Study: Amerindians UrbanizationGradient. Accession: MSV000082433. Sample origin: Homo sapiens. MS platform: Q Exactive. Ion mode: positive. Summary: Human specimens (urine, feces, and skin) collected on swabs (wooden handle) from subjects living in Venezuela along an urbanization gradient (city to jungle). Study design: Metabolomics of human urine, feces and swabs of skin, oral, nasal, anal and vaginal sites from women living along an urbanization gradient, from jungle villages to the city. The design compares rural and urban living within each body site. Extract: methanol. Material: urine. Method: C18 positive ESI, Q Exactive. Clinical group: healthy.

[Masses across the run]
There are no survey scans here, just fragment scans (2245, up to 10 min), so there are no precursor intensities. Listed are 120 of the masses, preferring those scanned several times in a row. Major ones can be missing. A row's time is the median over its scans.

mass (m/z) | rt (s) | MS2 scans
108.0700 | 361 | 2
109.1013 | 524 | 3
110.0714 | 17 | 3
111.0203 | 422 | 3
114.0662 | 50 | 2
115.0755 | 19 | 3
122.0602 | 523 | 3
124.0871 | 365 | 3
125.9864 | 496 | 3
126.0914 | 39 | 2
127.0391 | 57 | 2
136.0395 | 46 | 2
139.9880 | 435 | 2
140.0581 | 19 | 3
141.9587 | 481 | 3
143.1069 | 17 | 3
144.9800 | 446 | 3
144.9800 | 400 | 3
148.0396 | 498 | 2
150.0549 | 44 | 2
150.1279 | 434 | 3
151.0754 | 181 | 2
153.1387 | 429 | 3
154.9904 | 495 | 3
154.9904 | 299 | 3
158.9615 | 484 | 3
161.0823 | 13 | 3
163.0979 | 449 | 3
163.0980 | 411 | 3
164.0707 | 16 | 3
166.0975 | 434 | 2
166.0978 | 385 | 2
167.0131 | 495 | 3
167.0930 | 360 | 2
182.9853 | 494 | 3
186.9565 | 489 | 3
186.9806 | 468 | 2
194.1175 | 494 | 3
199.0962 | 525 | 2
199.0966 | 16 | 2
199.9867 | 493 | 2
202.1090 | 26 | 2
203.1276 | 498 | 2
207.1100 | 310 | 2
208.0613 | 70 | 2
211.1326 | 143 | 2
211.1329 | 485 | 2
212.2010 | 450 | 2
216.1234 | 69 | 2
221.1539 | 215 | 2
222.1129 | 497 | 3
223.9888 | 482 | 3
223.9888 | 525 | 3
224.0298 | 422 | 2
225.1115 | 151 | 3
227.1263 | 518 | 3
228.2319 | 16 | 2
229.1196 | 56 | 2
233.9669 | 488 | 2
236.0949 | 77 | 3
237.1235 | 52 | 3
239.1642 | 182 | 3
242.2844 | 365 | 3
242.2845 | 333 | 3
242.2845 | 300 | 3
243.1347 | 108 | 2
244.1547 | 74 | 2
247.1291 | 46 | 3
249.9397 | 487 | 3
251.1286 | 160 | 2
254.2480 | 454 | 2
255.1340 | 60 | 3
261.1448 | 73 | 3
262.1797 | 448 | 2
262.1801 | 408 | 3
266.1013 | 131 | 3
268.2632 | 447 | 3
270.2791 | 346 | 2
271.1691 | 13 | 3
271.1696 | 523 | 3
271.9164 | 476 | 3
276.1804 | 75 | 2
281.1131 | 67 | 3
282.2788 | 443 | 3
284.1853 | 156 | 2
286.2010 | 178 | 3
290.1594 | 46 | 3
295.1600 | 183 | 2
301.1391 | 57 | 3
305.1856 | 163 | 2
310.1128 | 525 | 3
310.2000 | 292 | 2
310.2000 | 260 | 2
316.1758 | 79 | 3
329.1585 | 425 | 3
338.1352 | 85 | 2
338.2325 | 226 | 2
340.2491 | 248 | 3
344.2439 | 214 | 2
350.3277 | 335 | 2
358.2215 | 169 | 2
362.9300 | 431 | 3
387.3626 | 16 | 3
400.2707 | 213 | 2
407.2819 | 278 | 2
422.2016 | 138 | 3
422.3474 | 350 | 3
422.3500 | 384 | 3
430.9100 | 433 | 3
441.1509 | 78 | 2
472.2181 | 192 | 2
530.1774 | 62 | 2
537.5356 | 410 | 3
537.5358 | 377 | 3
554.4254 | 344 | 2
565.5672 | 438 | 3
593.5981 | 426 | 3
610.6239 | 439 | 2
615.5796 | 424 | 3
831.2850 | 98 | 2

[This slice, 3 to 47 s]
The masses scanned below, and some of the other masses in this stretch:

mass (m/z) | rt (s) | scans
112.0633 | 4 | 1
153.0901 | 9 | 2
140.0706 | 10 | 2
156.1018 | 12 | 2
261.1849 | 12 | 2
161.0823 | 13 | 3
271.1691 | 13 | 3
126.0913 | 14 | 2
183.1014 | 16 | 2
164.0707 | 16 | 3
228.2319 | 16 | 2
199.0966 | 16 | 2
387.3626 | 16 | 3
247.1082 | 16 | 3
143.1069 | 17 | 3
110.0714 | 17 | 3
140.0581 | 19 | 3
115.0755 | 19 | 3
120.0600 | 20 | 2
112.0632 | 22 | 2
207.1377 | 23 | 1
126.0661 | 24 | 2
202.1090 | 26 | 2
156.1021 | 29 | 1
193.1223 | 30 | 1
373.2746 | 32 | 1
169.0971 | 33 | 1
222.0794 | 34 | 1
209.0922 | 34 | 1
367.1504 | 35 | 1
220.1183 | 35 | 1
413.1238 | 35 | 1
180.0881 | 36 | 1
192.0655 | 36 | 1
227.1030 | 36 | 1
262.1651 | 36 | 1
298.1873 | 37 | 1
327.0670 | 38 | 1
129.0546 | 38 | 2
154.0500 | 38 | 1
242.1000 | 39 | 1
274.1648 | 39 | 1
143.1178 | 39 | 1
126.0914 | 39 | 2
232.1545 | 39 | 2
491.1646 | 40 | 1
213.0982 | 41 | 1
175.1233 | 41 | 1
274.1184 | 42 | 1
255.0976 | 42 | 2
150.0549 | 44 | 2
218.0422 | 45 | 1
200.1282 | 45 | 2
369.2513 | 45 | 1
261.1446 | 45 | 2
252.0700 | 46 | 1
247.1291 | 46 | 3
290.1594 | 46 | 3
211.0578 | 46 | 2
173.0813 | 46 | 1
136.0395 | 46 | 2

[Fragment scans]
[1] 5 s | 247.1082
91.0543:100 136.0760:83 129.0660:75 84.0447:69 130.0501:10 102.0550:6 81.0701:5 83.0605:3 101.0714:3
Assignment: Neutral formula C13H14N2O3 ([M+H]+); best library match Antineoplaston A10, SMILES O=C1CCC(NC(=O)Cc2ccccc2)C(=O)N1.
Annotated peaks:
  136.0760: C8H10NO+
  129.0660: C5H9N2O2+
  101.0714: C4H9N2O+
  91.0543: C7H7+ benzyl/tropylium
  84.0447: C4H6NO+
  83.0605: C4H7N2+

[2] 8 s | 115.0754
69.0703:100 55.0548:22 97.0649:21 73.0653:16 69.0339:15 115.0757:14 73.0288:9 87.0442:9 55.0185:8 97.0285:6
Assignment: Likely formula C6H10O2 ([M+H]+, ion C6H11O2+). Likely class: Lactones.
Annotated peaks:
  115.0757: C6H11O2+ (precursor)
  97.0649: C6H9O+
  87.0442: C4H7O2+
  73.0653: C4H9O+
  73.0288: C3H5O2+
  69.0703: C5H9+
  69.0339: C4H5O+
  55.0548: C4H7+
  55.0185: C3H3O+

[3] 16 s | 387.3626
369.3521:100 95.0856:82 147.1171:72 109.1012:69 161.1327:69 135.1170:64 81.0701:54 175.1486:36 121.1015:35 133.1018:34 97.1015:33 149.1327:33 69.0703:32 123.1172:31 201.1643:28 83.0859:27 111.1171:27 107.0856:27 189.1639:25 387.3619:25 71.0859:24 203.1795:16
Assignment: Likely formula C27H46O ([M+H]+, ion C27H47O+).
Structure candidates for C27H46O [M+H]+, most likely first:
  Cholestan-3-One, CC(C)CCCC(C)C1CCC2C3CCC4CC(=O)CCC4(C)C3CCC12C (0.17)
  CC(C)CCCC(C)C1CCC2C3CCC4CC(O)CCC45CC35CCC12C (0.05)
  not listed (0.78)
Annotated peaks:
  387.3619: C27H47O+ (precursor)
  369.3521: C27H45+
  203.1795: C15H23+
  201.1643: C15H21+
  189.1639: C14H21+
  175.1486: C13H19+
  161.1327: C12H17+
  149.1327: C11H17+
  147.1171: C11H15+
  135.1170: C10H15+
  133.1018: C10H13+
  123.1172: C9H15+
  121.1015: C9H13+
  111.1171: C8H15+
  109.1012: C8H13+
  107.0856: C8H11+
  97.1015: C7H13+
  95.0856: C7H11+
  83.0859: C6H11+
  81.0701: C6H9+
  71.0859: C5H11+
  69.0703: C5H9+

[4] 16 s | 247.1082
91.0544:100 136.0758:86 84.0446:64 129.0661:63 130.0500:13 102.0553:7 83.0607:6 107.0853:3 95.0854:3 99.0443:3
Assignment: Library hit: Antineoplaston A10; C13H14N2O3; [M+H]+; O=C1CCC(NC(=O)Cc2ccccc2)C(=O)N1.
Annotated peaks:
  136.0758: C8H10NO+
  129.0661: C5H9N2O2+
  91.0544: C7H7+ benzyl/tropylium
  84.0446: C4H6NO+
  83.0607: C4H7N2+

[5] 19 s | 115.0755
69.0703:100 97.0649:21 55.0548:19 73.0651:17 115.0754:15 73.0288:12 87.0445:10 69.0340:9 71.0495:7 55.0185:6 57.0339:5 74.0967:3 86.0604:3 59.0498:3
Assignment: Level 3: related to the [M+H]+ ion of Mevalolactone, CC1(O)CCOC(=O)C1, with -O (-15.9949 Da). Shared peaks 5, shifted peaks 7. Ion C6H11O2+, neutral C6H10O2. Likely change: one oxygen fewer (a deoxy form). The formula is firmer than the structure.
Annotated peaks:
  115.0754: C6H11O2+ (precursor)
  97.0649: C6H9O+
  87.0445: C4H7O2+
  73.0651: C4H9O+
  71.0495: C4H7O+
  69.0703: C5H9+
  69.0340: C4H5O+
  59.0498: C3H7O+
  55.0548: C4H7+

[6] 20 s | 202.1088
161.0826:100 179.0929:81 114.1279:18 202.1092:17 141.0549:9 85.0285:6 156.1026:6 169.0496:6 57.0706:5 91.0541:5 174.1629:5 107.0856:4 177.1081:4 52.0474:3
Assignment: Ion formula C10H12N5+; adduct and structure open.
Annotated peaks:
  202.1092: C10H12N5+ (precursor)
  161.0826: C8H9N4+
  91.0541: C7H7+
  57.0706: C4H9+

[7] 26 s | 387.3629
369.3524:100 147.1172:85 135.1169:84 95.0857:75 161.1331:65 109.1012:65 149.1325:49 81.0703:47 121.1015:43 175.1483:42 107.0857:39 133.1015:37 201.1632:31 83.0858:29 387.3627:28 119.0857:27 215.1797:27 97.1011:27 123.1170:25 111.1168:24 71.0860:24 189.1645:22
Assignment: Likely formula C27H46O ([M+H]+, ion C27H47O+).
Structure candidates for C27H46O [M+H]+, most likely first:
  Cholestan-3-One, CC(C)CCCC(C)C1CCC2C3CCC4CC(=O)CCC4(C)C3CCC12C (0.17)
  CC(C)CCCC(C)C1CCC2C3CCC4CC(O)CCC45CC35CCC12C (0.05)
  not listed (0.78)
Annotated peaks:
  387.3627: C27H47O+ (precursor)
  369.3524: C27H45+
  215.1797: C16H23+
  201.1632: C15H21+
  189.1645: C14H21+
  175.1483: C13H19+
  161.1331: C12H17+
  149.1325: C11H17+
  147.1172: C11H15+
  135.1169: C10H15+
  133.1015: C10H13+
  123.1170: C9H15+
  121.1015: C9H13+
  119.0857: C9H11+
  111.1168: C8H15+
  109.1012: C8H13+
  107.0857: C8H11+
  97.1011: C7H13+
  95.0857: C7H11+
  83.0858: C6H11+
  81.0703: C6H9+
  71.0860: C5H11+

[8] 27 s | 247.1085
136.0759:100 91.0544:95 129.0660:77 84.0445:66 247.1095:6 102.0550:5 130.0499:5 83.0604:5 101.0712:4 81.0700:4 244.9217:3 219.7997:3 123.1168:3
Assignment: Ion formula C13H15N2O3+; adduct and structure open.
Annotated peaks:
  247.1095: C13H15N2O3+ (precursor)
  136.0759: C8H10NO+
  130.0499: C5H8NO3+
  129.0660: C5H9N2O2+
  102.0550: C4H8NO2+
  101.0712: C4H9N2O+
  91.0544: C7H7+
  84.0445: C4H6NO+
  83.0604: C4H7N2+

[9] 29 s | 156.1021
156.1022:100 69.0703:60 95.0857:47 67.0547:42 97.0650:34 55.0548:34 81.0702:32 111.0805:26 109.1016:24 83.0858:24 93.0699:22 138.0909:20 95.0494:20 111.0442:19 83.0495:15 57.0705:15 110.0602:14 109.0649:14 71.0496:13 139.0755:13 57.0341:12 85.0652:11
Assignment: Ion formula C8H14NO2+; adduct and structure open.
Annotated peaks:
  156.1022: C8H14NO2+ (precursor)
  139.0755: C8H11O2+
  138.0909: C8H12NO+
  111.0805: C7H11O+
  111.0442: C6H7O2+
  110.0602: C6H8NO+
  109.0649: C7H9O+
  97.0650: C6H9O+
  95.0857: C7H11+
  95.0494: C6H7O+
  93.0699: C7H9+
  85.0652: C5H9O+
  83.0858: C6H11+
  83.0495: C5H7O+
  81.0702: C6H9+
  71.0496: C4H7O+
  69.0703: C5H9+
  67.0547: C5H7+
  57.0705: C4H9+
  57.0341: C3H5O+
  55.0548: C4H7+

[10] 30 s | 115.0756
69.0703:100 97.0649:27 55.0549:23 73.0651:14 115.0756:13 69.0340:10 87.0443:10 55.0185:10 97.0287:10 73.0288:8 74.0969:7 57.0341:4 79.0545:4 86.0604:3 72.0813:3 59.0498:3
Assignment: Level 3: related to the [M+H]+ ion of Mevalolactone, CC1(O)CCOC(=O)C1, with -O (-15.9949 Da). 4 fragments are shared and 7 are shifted. So [M+H]+ of C6H10O2. Suggests one oxygen fewer (a deoxy form). The link is tentative.
Annotated peaks:
  115.0756: C6H11O2+ (precursor)
  97.0649: C6H9O+
  87.0443: C4H7O2+
  79.0545: C6H7+
  73.0651: C4H9O+
  69.0703: C5H9+
  69.0340: C4H5O+
  59.0498: C3H7O+
  55.0549: C4H7+

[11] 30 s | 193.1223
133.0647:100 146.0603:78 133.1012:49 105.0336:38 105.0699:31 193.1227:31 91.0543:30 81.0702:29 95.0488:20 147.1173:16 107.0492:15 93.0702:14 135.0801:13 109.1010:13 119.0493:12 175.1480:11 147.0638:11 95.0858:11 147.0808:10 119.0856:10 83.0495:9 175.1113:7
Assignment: Ion formula C12H17O2+; adduct and structure open.
Structure candidates, most likely first:
  Jasmonic acid, CCC=CCC1C(=O)CCC1CC(=O)O as [M+H-H2O]+ (0.27)
  CC1(C)C2CC=C(C=CC(=O)O)C1C2 as [M+H]+ (0.08)
  not listed (0.65)
Annotated peaks:
  193.1227: C12H17O2+ (precursor)
  175.1113: C12H15O+
  147.1173: C11H15+
  147.0808: C10H11O+
  135.0801: C9H11O+
  133.1012: C10H13+
  133.0647: C9H9O+
  119.0856: C9H11+
  119.0493: C8H7O+
  109.1010: C8H13+
  107.0492: C7H7O+
  105.0699: C8H9+
  105.0336: C7H5O+
  95.0858: C7H11+
  95.0488: C6H7O+
  93.0702: C7H9+
  91.0543: C7H7+
  83.0495: C5H7O+
  81.0702: C6H9+

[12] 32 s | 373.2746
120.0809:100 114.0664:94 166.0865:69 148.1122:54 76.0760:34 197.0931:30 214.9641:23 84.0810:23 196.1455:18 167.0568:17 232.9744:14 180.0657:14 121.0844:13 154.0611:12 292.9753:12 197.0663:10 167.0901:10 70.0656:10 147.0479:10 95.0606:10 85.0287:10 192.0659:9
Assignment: Low-mass fragments fit 154.0611 C6H8N3O2+, 148.1122 C10H14N+, 120.0809 C8H10N+, 95.0606 C5H7N2+, 85.0287 C4H5O2+, 84.0810 C5H10N+, 76.0760 C3H10NO+, 70.0656 C4H8N+.

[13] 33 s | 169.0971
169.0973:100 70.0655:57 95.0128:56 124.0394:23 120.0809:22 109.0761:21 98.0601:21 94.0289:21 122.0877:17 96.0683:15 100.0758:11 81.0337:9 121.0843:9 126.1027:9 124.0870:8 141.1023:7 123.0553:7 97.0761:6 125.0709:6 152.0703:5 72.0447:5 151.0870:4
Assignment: Likely formula C8H12N2O2 ([M+H]+, ion C8H13N2O2+).
Structure candidates for C8H12N2O2 [M+H]+, most likely first:
  N-(3-aminopropyl)furan-2-carboxamide, NCCCNC(=O)c1ccco1 (0.44)
  Cyclo(-Ala-Pro), CC1N=C(O)C2CCCN2C1=O (0.15)
  not listed (0.41)
Annotated peaks:
  169.0973: C8H13N2O2+ (precursor)
  152.0703: C8H10NO2+
  151.0870: C8H11N2O+
  141.1023: C7H13N2O+
  125.0709: C6H9N2O+
  124.0394: C6H6NO2+
  123.0553: C6H7N2O+
  109.0761: C6H9N2+
  100.0758: C5H10NO+
  98.0601: C5H8NO+
  97.0761: C5H9N2+
  95.0128: C5H3O2+
  94.0289: C5H4NO+
  81.0337: C5H5O+
  72.0447: C3H6NO+
  70.0655: C4H8N+

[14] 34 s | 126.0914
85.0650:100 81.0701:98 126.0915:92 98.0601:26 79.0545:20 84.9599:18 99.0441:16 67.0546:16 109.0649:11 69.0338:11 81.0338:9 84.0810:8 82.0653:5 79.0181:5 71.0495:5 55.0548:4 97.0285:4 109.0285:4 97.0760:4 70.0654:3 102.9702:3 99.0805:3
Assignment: Ion formula C7H12NO+; adduct and structure open. Possibly formed in the source.
Annotated peaks:
  126.0915: C7H12NO+ (precursor)
  109.0649: C7H9O+
  98.0601: C5H8NO+
  85.0650: C5H9O+
  84.0810: C5H10N+
  82.0653: C5H8N+
  81.0701: C6H9+
  81.0338: C5H5O+
  79.0545: C6H7+
  71.0495: C4H7O+
  69.0338: C4H5O+
  67.0546: C5H7+

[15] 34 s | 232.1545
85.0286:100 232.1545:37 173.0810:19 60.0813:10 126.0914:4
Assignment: Fragments are those of a acylcarnitine. Mass fits CAR 4:0, C11H21NO4, as [M+H]+. Branching and the place of the chain on the backbone are not determined.
Annotated peaks:
  232.1545: C11H22NO4+ (precursor)
  173.0810: C8H13O4+
  126.0914: C7H12NO+
  85.0286: C4H5O2+
  60.0813: C3H10N+

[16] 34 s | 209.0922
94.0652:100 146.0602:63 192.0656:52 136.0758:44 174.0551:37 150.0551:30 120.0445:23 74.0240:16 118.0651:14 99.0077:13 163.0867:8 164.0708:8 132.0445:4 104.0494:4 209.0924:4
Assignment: C10H12N2O3, seen as [M+H]+. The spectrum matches Kynurenine, Nc1ccccc1C(=O)CC(N)C(=O)O (MSI level 2). Stereochemistry is not determined.
Annotated peaks:
  209.0924: C10H13N2O3+ (precursor)
  192.0656: C10H10NO3+
  174.0551: C10H8NO2+
  164.0708: C9H10NO2+
  163.0867: C9H11N2O+
  150.0551: C8H8NO2+
  146.0602: C9H8NO+
  136.0758: C8H10NO+
  132.0445: C8H6NO+
  120.0445: C7H6NO+
  118.0651: C8H8N+
  104.0494: C7H6N+
  99.0077: C4H3O3+
  94.0652: C6H8N+
  74.0240: C2H4NO2+

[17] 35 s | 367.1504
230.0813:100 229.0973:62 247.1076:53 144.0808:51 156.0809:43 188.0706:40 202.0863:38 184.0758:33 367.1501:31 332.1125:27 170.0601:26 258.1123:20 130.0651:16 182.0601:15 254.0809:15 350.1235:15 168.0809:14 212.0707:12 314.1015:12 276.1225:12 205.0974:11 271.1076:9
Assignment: Formula only (level 4): C17H22N2O7, [M+H]+.
Annotated peaks:
  367.1501: C17H23N2O7+ (precursor)
  350.1235: C17H20NO7+
  332.1125: C17H18NO6+
  314.1015: C17H16NO5+
  276.1225: C15H18NO4+
  271.1076: C15H15N2O3+
  258.1123: C15H16NO3+
  254.0809: C15H12NO3+
  247.1076: C13H15N2O3+
  230.0813: C13H12NO3+
  229.0973: C13H13N2O2+
  205.0974: C11H13N2O2+
  202.0863: C12H12NO2+
  188.0706: C11H10NO2+
  184.0758: C12H10NO+
  182.0601: C12H8NO+
  170.0601: C11H8NO+
  168.0809: C12H10N+
  156.0809: C11H10N+
  144.0808: C10H10N+
  130.0651: C9H8N+

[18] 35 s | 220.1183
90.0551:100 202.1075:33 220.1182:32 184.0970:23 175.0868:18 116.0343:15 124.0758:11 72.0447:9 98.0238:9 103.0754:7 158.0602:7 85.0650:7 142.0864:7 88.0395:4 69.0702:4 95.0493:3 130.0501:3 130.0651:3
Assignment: [M+H]+, C9H17NO5, CC(C)(CO)C(O)C(=O)NCCC(=O)O, pantothenic acid [level 2].
Annotated peaks:
  220.1182: C9H18NO5+ (precursor)
  202.1075: C9H16NO4+
  184.0970: C9H14NO3+
  142.0864: C7H12NO2+
  124.0758: C7H10NO+
  116.0343: C4H6NO3+
  103.0754: C5H11O2+
  98.0238: C4H4NO2+
  95.0493: C6H7O+
  90.0551: C3H8NO2+
  85.0650: C5H9O+
  72.0447: C3H6NO+
  69.0702: C5H9+

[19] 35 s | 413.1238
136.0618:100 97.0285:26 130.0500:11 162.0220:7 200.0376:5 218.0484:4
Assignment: Likely formula C15H20N6O6S ([M+H]+, ion C15H21N6O6S+).
Structure candidates for C15H20N6O6S [M+H]+, most likely first:
  CC(=O)NC(CSCC1OC(n2cnc3c(N)ncnc32)C(O)C1O)C(=O)O (in silico) (0.22)
  not listed (0.78)
Annotated peaks:
  218.0484: C8H12NO4S+
  200.0376: C8H10NO3S+
  162.0220: C5H8NO3S+
  136.0618: C5H6N5+
  130.0500: C5H8NO3+
  97.0285: C5H5O2+

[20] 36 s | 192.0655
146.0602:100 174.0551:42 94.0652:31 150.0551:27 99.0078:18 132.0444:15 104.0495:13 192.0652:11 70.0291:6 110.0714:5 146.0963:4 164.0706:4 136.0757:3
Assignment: Elutes with scan 16, and together they fit one molecule, C10H12N2O3, as [M+H]+ there and [M+H-NH3]+ here. So this ion is probably C10H10NO3+.
Annotated peaks:
  192.0652: C10H10NO3+ (precursor)
  174.0551: C10H8NO2+
  150.0551: C8H8NO2+
  146.0602: C9H8NO+
  132.0444: C8H6NO+
  104.0495: C7H6N+
  99.0078: C4H3O3+
  94.0652: C6H8N+
  70.0291: C3H4NO+

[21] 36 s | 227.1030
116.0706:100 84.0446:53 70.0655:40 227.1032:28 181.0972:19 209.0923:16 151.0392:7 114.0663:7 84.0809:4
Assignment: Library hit: PyroGlu-Pro; C10H14N2O4; [M+H]+; O=C1CCC(C(=O)N2CCCC2C(=O)O)N1.
Annotated peaks:
  227.1032: C10H15N2O4+ (precursor)
  209.0923: C10H13N2O3+
  181.0972: C9H13N2O2+
  116.0706: C5H10NO2+
  84.0809: C5H10N+
  84.0446: C4H6NO+
  70.0655: C4H8N+ pyrrolinium (proline/pyrrolidine immonium)

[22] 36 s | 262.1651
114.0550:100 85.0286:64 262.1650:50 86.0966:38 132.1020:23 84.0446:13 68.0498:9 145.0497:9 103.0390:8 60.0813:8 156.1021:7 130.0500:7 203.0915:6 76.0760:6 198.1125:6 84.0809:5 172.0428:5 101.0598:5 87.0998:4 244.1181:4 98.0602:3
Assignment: CAR 5:0;O, C12H23NO5, [M+H]+; acylcarnitine by its class-specific fragments. Only the carbons, unsaturation and extra oxygens of the chain are known.
Annotated peaks:
  262.1650: C12H24NO5+ (precursor)
  203.0915: C9H15O5+
  198.1125: C10H16NO3+
  156.1021: C8H14NO2+
  145.0497: C6H9O4+
  132.1020: C6H14NO2+
  130.0500: C5H8NO3+
  114.0550: C5H8NO2+
  103.0390: C4H7O3+
  101.0598: C5H9O2+
  86.0966: C5H12N+
  85.0286: C4H5O2+
  84.0809: C5H10N+
  84.0446: C4H6NO+
  76.0760: C3H10NO+
  68.0498: C4H6N+
  60.0813: C3H10N+

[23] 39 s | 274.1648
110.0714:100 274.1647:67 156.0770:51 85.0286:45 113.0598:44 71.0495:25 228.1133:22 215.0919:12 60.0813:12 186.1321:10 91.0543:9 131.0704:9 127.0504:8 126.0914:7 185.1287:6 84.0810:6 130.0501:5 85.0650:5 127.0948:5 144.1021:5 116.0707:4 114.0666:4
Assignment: Lipid: CAR 6:1;O (C13H23NO5, [M+H]+). Only the carbons, unsaturation and extra oxygens of the chain are known.
Annotated peaks:
  274.1647: C13H24NO5+ (precursor)
  215.0919: C10H15O5+
  144.1021: C7H14NO2+
  131.0704: C6H11O3+
  130.0501: C5H8NO3+
  126.0914: C7H12NO+
  116.0707: C5H10NO2+
  113.0598: C6H9O2+
  91.0543: C7H7+
  85.0650: C5H9O+
  85.0286: C4H5O2+
  84.0810: C5H10N+
  71.0495: C4H7O+
  60.0813: C3H10N+

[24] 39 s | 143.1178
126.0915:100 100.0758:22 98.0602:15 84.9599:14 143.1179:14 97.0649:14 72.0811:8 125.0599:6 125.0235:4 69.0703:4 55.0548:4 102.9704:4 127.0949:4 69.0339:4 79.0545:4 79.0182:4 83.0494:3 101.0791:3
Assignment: Ion formula C7H15N2O+; adduct and structure open.
Annotated peaks:
  143.1179: C7H15N2O+ (precursor)
  126.0915: C7H12NO+
  100.0758: C5H10NO+
  98.0602: C5H8NO+
  97.0649: C6H9O+
  72.0811: C4H10N+

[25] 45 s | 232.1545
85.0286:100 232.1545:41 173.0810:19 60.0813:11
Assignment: Ion formula C11H22NO4+; adduct and structure open.
Annotated peaks:
  232.1545: C11H22NO4+ (precursor)
  173.0810: C8H13O4+
  85.0286: C4H5O2+
  60.0813: C3H10N+

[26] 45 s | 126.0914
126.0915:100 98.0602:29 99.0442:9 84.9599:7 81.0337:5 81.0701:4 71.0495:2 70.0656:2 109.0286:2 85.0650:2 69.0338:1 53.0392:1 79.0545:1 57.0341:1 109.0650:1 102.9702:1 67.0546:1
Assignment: Ion formula C7H12NO+; adduct and structure open. Possibly formed in the source.
Annotated peaks:
  126.0915: C7H12NO+ (precursor)
  98.0602: C5H8NO+
  85.0650: C5H9O+
  81.0701: C6H9+
  81.0337: C5H5O+
  71.0495: C4H7O+
  70.0656: C4H8N+
  69.0338: C4H5O+
  53.0392: C4H5+

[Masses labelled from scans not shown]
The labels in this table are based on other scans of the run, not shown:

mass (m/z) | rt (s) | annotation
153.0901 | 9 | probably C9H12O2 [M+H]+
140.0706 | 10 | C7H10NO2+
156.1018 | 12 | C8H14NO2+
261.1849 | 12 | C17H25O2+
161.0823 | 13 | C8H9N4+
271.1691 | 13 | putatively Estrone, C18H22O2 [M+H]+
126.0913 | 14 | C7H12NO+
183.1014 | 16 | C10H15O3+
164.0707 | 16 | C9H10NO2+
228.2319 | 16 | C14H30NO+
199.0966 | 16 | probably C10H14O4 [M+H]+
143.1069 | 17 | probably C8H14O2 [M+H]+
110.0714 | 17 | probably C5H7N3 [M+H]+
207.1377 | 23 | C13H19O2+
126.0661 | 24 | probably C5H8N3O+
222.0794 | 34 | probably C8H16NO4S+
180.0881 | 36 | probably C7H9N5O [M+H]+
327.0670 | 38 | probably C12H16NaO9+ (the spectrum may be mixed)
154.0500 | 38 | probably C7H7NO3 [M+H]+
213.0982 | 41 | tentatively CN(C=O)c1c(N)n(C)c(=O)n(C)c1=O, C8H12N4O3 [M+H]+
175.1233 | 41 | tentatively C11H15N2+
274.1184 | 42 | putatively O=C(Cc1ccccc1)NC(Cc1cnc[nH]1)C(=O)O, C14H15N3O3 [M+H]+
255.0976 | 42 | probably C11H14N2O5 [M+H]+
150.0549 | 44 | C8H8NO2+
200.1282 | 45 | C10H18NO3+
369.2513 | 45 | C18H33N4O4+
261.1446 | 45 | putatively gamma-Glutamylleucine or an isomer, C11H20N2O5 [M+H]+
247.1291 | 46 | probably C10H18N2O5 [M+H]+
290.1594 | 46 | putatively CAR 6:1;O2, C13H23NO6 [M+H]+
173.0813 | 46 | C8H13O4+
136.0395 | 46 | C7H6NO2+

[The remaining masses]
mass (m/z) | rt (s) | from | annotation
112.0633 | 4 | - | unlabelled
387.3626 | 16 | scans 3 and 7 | probably C27H46O [M+H]+
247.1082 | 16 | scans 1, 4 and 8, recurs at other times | putatively Antineoplaston A10, C13H14N2O3 [M+H]+ (perhaps background, or a peak's tail)
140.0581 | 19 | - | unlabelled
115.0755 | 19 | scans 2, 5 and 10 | probably C6H10O2 [M+H]+
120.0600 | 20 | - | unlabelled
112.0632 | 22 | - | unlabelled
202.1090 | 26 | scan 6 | C10H12N5+
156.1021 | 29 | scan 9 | C8H14NO2+
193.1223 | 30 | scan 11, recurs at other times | C12H17O2+ (perhaps background, or a peak's tail)
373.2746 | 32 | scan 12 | unlabelled
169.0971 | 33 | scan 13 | probably C8H12N2O2 [M+H]+
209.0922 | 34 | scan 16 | putatively Kynurenine, C10H12N2O3 [M+H]+
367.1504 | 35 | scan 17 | probably C17H22N2O7 [M+H]+
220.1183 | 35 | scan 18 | putatively pantothenic acid, C9H17NO5 [M+H]+
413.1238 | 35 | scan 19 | probably C15H20N6O6S [M+H]+
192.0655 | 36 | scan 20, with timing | probably [M+H-NH3]+ of the molecule that gives 209.0922 (putatively Kynurenine)
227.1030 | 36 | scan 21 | putatively PyroGlu-Pro, C10H14N2O4 [M+H]+
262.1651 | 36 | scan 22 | CAR 5:0;O, C12H23NO5 [M+H]+
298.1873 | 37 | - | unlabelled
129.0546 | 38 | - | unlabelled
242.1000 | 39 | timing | probably [M+Na]+ of the molecule that gives 220.1183 (putatively pantothenic acid)
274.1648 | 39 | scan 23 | CAR 6:1;O, C13H23NO5 [M+H]+
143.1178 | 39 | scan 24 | C7H15N2O+
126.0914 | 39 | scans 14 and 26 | C7H12NO+
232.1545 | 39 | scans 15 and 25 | CAR 4:0, C11H21NO4 [M+H]+
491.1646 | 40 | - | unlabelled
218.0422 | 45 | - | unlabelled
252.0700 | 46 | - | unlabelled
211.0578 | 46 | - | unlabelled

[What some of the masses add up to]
- At 34 s, 2 masses probably come from one molecule, putatively Kynurenine (C10H12N2O3): 209.0922 [M+H]+ and 192.0655 [M+H-NH3]+.
- At 35 s, 2 masses probably come from one molecule, putatively pantothenic acid (C9H17NO5): 220.1183 [M+H]+ and 242.1000 [M+Na]+.